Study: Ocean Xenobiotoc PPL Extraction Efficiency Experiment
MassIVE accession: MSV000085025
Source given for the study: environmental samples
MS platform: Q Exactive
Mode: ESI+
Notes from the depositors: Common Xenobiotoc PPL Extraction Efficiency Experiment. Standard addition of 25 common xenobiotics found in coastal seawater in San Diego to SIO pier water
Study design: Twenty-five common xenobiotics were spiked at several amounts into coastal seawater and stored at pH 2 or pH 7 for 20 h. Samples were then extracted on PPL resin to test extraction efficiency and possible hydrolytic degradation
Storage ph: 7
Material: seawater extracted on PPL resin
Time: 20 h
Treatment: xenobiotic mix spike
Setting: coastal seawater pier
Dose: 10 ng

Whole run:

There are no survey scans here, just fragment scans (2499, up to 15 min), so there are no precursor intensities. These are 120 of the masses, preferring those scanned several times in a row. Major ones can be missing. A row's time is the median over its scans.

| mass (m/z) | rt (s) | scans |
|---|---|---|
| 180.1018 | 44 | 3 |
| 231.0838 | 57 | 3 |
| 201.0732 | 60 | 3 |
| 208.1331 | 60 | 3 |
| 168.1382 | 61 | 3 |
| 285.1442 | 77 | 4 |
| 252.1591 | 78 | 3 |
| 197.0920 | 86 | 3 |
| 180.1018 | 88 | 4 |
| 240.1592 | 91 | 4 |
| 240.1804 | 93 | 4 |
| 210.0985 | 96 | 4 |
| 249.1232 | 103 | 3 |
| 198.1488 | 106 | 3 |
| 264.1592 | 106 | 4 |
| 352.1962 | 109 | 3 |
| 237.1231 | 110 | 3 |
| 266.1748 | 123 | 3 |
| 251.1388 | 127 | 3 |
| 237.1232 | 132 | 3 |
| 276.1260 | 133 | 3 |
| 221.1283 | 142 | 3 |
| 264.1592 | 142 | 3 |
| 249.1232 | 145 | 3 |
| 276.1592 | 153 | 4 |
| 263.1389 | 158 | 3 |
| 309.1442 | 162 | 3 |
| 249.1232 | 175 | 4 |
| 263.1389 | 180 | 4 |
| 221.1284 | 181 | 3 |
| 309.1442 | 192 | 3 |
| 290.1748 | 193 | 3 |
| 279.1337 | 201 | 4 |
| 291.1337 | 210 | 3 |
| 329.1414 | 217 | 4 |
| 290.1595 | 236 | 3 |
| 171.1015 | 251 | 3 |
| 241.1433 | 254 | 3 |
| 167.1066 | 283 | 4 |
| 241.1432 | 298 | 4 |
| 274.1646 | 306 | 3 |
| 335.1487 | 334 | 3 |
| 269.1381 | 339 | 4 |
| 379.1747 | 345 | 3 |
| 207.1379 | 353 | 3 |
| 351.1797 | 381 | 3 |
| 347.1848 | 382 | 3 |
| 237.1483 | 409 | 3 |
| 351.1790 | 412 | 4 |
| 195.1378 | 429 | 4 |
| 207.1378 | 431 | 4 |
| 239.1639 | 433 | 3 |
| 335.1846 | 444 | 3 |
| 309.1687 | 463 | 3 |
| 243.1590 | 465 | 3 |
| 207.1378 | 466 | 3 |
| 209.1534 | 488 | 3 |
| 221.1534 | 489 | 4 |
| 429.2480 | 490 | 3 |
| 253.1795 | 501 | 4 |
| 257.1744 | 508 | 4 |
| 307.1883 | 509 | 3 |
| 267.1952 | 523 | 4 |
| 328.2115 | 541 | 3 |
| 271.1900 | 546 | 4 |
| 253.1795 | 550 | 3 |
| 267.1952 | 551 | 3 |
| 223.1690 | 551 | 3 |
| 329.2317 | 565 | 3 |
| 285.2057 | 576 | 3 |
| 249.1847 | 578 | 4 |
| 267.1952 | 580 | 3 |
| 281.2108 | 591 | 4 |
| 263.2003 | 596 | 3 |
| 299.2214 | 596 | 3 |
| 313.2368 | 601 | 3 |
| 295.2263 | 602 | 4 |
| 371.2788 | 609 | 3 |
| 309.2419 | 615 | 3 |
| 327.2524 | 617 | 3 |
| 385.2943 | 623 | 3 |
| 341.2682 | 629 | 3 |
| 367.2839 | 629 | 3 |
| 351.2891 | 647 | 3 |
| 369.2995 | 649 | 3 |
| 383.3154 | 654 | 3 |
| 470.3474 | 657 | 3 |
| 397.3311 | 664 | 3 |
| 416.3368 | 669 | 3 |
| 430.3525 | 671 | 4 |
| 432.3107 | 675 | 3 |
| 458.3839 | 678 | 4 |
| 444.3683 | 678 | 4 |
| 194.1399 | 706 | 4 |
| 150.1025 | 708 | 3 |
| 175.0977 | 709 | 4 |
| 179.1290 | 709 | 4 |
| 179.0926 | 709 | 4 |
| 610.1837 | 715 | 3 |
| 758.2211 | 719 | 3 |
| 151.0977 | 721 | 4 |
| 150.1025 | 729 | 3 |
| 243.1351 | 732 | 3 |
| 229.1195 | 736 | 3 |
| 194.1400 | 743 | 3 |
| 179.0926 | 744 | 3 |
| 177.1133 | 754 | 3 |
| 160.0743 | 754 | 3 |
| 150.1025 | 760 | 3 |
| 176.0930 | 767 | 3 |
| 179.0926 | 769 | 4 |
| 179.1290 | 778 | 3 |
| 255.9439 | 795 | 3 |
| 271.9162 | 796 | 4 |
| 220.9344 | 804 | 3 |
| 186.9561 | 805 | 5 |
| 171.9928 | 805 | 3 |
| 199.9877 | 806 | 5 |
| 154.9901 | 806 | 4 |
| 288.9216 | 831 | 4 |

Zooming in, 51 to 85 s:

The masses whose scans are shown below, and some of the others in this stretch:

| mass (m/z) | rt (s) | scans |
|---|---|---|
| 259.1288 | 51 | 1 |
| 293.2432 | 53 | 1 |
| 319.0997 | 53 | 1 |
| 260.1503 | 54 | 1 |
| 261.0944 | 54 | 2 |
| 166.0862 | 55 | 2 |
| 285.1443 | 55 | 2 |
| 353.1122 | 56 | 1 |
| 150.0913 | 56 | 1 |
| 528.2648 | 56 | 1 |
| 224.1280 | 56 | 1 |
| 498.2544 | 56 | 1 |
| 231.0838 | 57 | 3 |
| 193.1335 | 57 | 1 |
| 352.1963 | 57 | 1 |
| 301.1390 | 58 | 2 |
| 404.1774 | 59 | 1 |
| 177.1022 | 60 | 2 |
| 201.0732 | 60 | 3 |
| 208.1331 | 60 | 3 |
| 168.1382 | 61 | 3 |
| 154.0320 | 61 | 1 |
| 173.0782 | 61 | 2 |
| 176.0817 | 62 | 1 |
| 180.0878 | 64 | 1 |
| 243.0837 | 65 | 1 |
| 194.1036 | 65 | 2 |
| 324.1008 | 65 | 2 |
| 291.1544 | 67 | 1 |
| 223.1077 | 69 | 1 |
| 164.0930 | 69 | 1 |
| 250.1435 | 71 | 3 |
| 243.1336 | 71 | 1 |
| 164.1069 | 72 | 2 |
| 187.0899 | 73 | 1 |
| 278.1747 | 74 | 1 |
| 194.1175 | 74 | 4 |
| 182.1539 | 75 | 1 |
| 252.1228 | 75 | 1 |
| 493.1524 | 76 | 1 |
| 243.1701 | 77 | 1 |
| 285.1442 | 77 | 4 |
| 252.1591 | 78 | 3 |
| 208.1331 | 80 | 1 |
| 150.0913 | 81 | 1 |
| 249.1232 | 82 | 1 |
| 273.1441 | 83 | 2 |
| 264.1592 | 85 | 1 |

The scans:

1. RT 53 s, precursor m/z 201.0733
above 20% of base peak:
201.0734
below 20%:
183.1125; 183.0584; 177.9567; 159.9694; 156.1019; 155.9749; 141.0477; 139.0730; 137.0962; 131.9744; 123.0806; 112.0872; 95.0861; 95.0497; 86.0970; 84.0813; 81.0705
Unknown.

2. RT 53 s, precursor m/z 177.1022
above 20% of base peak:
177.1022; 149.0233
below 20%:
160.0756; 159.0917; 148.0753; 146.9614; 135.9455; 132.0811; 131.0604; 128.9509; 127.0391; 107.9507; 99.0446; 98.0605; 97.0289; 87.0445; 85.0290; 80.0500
Fragment formulas: 159.0917 C10H11N2+, 132.0811 C9H10N+, 131.0604 C8H7N2+, 80.0500 C5H6N+. Best ion formula, uncertain: C10H13N2O+.

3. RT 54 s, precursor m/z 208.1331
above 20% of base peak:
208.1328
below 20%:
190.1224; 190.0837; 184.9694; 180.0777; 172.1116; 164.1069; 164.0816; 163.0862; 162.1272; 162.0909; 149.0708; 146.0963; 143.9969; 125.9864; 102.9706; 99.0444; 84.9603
Fragment formulas: 190.1224 C12H16NO+, 99.0444 C5H7O2+. Best ion formula, uncertain: C12H18NO2+.

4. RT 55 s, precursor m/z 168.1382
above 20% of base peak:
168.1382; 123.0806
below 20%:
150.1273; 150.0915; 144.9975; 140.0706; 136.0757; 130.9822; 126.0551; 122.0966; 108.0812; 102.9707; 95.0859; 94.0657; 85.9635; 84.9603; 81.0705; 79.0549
Fragment formulas: 150.1273 C10H16N+, 122.0966 C8H12N+, 108.0812 C7H10N+, 95.0859 C7H11+, 81.0705 C6H9+, 79.0549 C6H7+. Likely formula C10H17NO ([M+H]+, ion C10H18NO+).

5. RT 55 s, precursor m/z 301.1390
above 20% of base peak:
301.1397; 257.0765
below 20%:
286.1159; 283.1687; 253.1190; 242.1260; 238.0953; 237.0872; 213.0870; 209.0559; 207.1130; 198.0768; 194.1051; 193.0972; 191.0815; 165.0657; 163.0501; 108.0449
Fragment formulas: 257.0765 C10H13N2O6+, 213.0870 C9H13N2O4+. Likely formula C13H20N2O6 ([M+H]+, ion C13H21N2O6+).

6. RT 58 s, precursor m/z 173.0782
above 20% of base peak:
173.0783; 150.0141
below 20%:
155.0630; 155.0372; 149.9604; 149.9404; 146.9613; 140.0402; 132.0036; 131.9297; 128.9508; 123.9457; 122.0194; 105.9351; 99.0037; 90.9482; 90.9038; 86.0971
Not annotated.

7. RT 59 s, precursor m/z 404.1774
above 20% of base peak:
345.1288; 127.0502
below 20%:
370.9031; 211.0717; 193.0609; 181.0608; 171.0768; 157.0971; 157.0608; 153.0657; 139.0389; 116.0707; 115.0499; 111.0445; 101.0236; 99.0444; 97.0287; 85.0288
Fragments with one fitting formula: 127.0502 C5H7N2O2+, 116.0707 C5H10NO2+, 101.0236 C4H5O3+, 99.0444 C5H7O2+, 97.0287 C5H5O2+.

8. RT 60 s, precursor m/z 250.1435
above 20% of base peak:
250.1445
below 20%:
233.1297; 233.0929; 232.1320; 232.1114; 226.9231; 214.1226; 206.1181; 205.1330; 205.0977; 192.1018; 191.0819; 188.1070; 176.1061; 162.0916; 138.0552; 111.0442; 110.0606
Assigned ions: 214.1226 C14H16NO+, 206.1181 C12H16NO2+, 192.1018 C11H14NO2+, 188.1070 C12H14NO+, 162.0916 C10H12NO+, 111.0442 C6H7O2+. Ion formula C14H20NO3+; adduct and structure open.

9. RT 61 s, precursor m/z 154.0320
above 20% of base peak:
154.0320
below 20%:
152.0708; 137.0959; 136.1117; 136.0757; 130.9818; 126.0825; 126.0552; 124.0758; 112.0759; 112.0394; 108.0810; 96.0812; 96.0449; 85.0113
Fragments with one fitting formula: 96.0449 C5H6NO+.

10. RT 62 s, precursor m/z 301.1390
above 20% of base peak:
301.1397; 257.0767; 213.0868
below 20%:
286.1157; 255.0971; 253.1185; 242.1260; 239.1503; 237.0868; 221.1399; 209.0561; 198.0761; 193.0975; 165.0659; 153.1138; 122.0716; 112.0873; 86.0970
Fragments: 257.0767 C10H13N2O6+, 213.0868 C9H13N2O4+, 165.0659 C8H9N2O2+, 86.0970 C5H12N+. Likely formula C13H20N2O6 ([M+H]+, ion C13H21N2O6+). Class: Carboxylic acids and derivatives.

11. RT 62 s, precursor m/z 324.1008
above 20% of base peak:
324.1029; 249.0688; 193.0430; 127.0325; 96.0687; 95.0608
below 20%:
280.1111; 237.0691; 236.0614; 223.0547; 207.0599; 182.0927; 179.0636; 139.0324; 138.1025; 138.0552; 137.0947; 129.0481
Ion formula C14H18N3O4S+; adduct and structure open.

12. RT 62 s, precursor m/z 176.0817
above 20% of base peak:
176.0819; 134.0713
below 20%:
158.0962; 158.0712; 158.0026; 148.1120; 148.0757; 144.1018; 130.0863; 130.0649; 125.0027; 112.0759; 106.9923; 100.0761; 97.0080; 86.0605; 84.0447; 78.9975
Peaks explained: 158.0712 C9H8N3+, 134.0713 C7H8N3+. Likely formula C9H9N3O ([M+H]+, ion C9H10N3O+).

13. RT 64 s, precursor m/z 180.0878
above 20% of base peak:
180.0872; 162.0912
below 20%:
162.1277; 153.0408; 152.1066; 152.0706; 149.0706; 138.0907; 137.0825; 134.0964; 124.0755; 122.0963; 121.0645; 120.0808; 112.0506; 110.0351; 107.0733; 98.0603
Fragment formulas: 137.0825 C6H9N4+, 110.0351 C4H4N3O+. Likely formula C7H9N5O ([M+H]+, ion C7H10N5O+).

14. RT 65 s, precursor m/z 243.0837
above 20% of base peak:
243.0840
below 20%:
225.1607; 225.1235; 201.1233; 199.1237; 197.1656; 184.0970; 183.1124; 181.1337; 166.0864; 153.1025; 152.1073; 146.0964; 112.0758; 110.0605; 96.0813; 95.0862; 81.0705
Best ion formula, uncertain: C9H16NaO6+. Another ion of the same compound would help confirm this.

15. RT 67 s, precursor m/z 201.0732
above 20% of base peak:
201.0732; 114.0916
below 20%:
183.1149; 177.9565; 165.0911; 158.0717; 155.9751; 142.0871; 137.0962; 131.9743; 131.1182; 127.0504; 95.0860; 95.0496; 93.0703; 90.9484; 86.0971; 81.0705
Fragments with one fitting formula: 127.0504 C5H7N2O2+.

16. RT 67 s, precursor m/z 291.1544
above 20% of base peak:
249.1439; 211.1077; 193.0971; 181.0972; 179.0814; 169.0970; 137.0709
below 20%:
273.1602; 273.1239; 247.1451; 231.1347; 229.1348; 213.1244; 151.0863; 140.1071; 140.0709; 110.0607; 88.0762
Likely formula C12H22N2O6 ([M+H]+, ion C12H23N2O6+).

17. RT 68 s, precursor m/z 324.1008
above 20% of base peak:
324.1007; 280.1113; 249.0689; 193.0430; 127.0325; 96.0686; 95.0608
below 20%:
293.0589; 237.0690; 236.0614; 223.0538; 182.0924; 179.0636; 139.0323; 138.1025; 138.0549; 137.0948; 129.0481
Fragments: 193.0430 C9H9N2OS+, 127.0325 C5H7N2S+, 95.0608 C5H7N2+. Ion formula C14H18N3O4S+; adduct and structure open.

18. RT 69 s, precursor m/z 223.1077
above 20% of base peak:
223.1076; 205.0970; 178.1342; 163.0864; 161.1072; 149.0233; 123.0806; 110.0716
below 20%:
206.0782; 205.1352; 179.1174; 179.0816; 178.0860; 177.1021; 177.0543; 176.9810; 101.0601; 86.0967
Assigned product ions: 205.0970 C11H13N2O2+, 163.0864 C9H11N2O+, 161.1072 C10H13N2+, 149.0233 C8H5O3+. Likely formula C11H14N2O3 ([M+H]+, ion C11H15N2O3+).

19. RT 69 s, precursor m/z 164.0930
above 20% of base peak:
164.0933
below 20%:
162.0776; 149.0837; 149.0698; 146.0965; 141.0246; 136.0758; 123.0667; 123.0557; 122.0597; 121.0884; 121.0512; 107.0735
Ion formula C7H10N5+; adduct and structure open.

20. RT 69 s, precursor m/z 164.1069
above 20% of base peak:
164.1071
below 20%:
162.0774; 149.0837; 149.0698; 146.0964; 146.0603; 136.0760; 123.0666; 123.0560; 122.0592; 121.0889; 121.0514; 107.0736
Fragment formulas: 146.0964 C10H12N+, 136.0760 C8H10NO+. Likely formula C10H13NO ([M+H]+, ion C10H14NO+).

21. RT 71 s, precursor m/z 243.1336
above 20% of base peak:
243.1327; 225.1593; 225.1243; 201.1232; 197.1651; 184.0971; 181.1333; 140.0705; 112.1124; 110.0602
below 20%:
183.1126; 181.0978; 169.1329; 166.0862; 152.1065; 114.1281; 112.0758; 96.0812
Assigned ions: 225.1243 C11H17N2O3+, 201.1232 C9H17N2O3+, 181.1333 C10H17N2O+, 140.0705 C7H10NO2+. Ion formula C11H19N2O4+; adduct and structure open.

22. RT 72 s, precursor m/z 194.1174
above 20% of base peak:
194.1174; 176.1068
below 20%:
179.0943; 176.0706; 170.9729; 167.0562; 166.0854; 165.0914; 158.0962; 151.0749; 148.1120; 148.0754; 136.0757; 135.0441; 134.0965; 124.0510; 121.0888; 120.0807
Fragments: 176.1068 C11H14NO+, 148.1120 C10H14N+, 136.0757 C8H10NO+, 134.0965 C9H12N+. Likely formula C11H15NO2 ([M+H]+, ion C11H16NO2+).

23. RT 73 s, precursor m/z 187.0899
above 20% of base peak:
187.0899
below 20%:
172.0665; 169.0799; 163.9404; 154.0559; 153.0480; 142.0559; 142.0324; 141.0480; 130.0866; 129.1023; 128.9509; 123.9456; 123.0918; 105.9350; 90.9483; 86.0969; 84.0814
Peaks explained: 153.0480 C7H9N2S+, 142.0324 C6H8NOS+, 141.0480 C6H9N2S+, 129.1023 C6H13N2O+, 86.0969 C5H12N+, 84.0814 C5H10N+. Precursor ion composition C8H15N2OS+; no structure assigned.

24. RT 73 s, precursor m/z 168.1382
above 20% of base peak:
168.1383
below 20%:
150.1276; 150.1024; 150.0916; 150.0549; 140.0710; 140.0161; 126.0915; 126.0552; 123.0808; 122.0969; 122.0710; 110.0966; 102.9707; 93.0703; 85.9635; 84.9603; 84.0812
Likely formula C10H17NO ([M+H]+, ion C10H18NO+).

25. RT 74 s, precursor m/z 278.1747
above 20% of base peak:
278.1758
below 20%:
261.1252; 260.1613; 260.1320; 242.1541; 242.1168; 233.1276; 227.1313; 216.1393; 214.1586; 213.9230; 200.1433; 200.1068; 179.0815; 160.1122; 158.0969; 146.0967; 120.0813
Assigned product ions: 242.1541 C16H20NO+, 214.1586 C15H20N+. Ion formula C16H24NO3+; adduct and structure open.
Possible structures for C16H23NO3 [M+H]+ (probability):
  CC1C=C2N3CCC(O)C24C(CC(=O)C4CC(O)C3)C1, p=0.11
  CC1CC2(O)N3C=CCC24C(CCC3)C(=O)CC4C1O, p=0.11
  CC1CC2CC(=O)C3CC(O)CN4C=CCC23C4(O)C1, p=0.08
  other, p=0.70

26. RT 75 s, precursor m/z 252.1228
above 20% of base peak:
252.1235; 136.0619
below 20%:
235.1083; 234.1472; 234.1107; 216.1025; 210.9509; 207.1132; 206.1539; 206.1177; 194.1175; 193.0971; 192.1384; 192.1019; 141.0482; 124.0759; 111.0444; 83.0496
Ion formula C13H18NO4+; adduct and structure open.

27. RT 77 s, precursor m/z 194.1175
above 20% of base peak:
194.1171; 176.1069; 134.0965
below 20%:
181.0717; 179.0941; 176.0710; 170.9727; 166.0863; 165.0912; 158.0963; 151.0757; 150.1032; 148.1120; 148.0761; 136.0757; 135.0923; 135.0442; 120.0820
Likely formula C11H15NO2 ([M+H]+, ion C11H16NO2+).

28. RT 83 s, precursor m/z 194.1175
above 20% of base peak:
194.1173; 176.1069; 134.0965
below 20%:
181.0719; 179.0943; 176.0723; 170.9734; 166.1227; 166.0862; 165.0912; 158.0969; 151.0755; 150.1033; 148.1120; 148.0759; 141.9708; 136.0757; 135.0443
Ion formula C11H16NO2+; adduct and structure open.

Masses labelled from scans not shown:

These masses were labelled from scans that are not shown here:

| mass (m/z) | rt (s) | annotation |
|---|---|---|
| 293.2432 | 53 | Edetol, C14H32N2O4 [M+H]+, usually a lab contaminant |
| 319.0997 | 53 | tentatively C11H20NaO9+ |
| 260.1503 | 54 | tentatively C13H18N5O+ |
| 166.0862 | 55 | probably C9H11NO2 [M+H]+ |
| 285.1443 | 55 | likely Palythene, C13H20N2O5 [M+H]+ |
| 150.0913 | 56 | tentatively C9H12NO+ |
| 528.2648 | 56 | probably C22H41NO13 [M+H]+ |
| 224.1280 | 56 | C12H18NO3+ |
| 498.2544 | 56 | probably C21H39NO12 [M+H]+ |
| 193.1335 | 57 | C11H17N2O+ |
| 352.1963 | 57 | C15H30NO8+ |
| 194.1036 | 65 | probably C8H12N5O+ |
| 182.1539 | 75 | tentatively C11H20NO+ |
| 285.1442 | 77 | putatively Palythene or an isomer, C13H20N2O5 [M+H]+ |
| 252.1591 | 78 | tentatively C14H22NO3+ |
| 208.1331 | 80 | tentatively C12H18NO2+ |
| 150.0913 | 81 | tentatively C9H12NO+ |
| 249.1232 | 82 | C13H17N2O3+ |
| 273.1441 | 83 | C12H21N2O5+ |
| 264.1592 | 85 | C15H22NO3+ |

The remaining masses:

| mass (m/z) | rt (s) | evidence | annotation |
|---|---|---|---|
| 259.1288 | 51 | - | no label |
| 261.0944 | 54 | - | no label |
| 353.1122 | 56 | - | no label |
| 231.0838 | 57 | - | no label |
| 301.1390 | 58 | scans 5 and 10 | probably C13H20N2O6 [M+H]+ |
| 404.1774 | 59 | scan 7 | no label |
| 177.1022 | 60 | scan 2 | tentatively C10H13N2O+ |
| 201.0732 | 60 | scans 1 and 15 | no label |
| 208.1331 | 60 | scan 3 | tentatively C12H18NO2+ |
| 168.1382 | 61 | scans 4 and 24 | probably C10H17NO [M+H]+ |
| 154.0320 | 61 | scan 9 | no label |
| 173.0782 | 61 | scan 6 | no label |
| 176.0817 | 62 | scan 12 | probably C9H9N3O [M+H]+ |
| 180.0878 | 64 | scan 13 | probably C7H9N5O [M+H]+ |
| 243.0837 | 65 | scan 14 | tentatively C9H16NaO6+ |
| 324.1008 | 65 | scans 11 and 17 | C14H18N3O4S+ |
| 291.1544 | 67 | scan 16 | probably C12H22N2O6 [M+H]+ |
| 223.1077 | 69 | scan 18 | probably C11H14N2O3 [M+H]+ |
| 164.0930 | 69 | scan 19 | probably C7H10N5+ |
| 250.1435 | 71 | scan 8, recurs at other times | C14H20NO3+ (perhaps background, or a peak's tail) |
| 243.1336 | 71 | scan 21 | C11H19N2O4+ |
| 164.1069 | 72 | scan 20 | probably C10H13NO [M+H]+ |
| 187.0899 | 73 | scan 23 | C8H15N2OS+ |
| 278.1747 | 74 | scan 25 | C16H24NO3+ |
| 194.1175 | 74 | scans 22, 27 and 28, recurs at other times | probably C11H15NO2 [M+H]+ (perhaps background, or a peak's tail) |
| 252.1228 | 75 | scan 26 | probably C13H18NO4+ |
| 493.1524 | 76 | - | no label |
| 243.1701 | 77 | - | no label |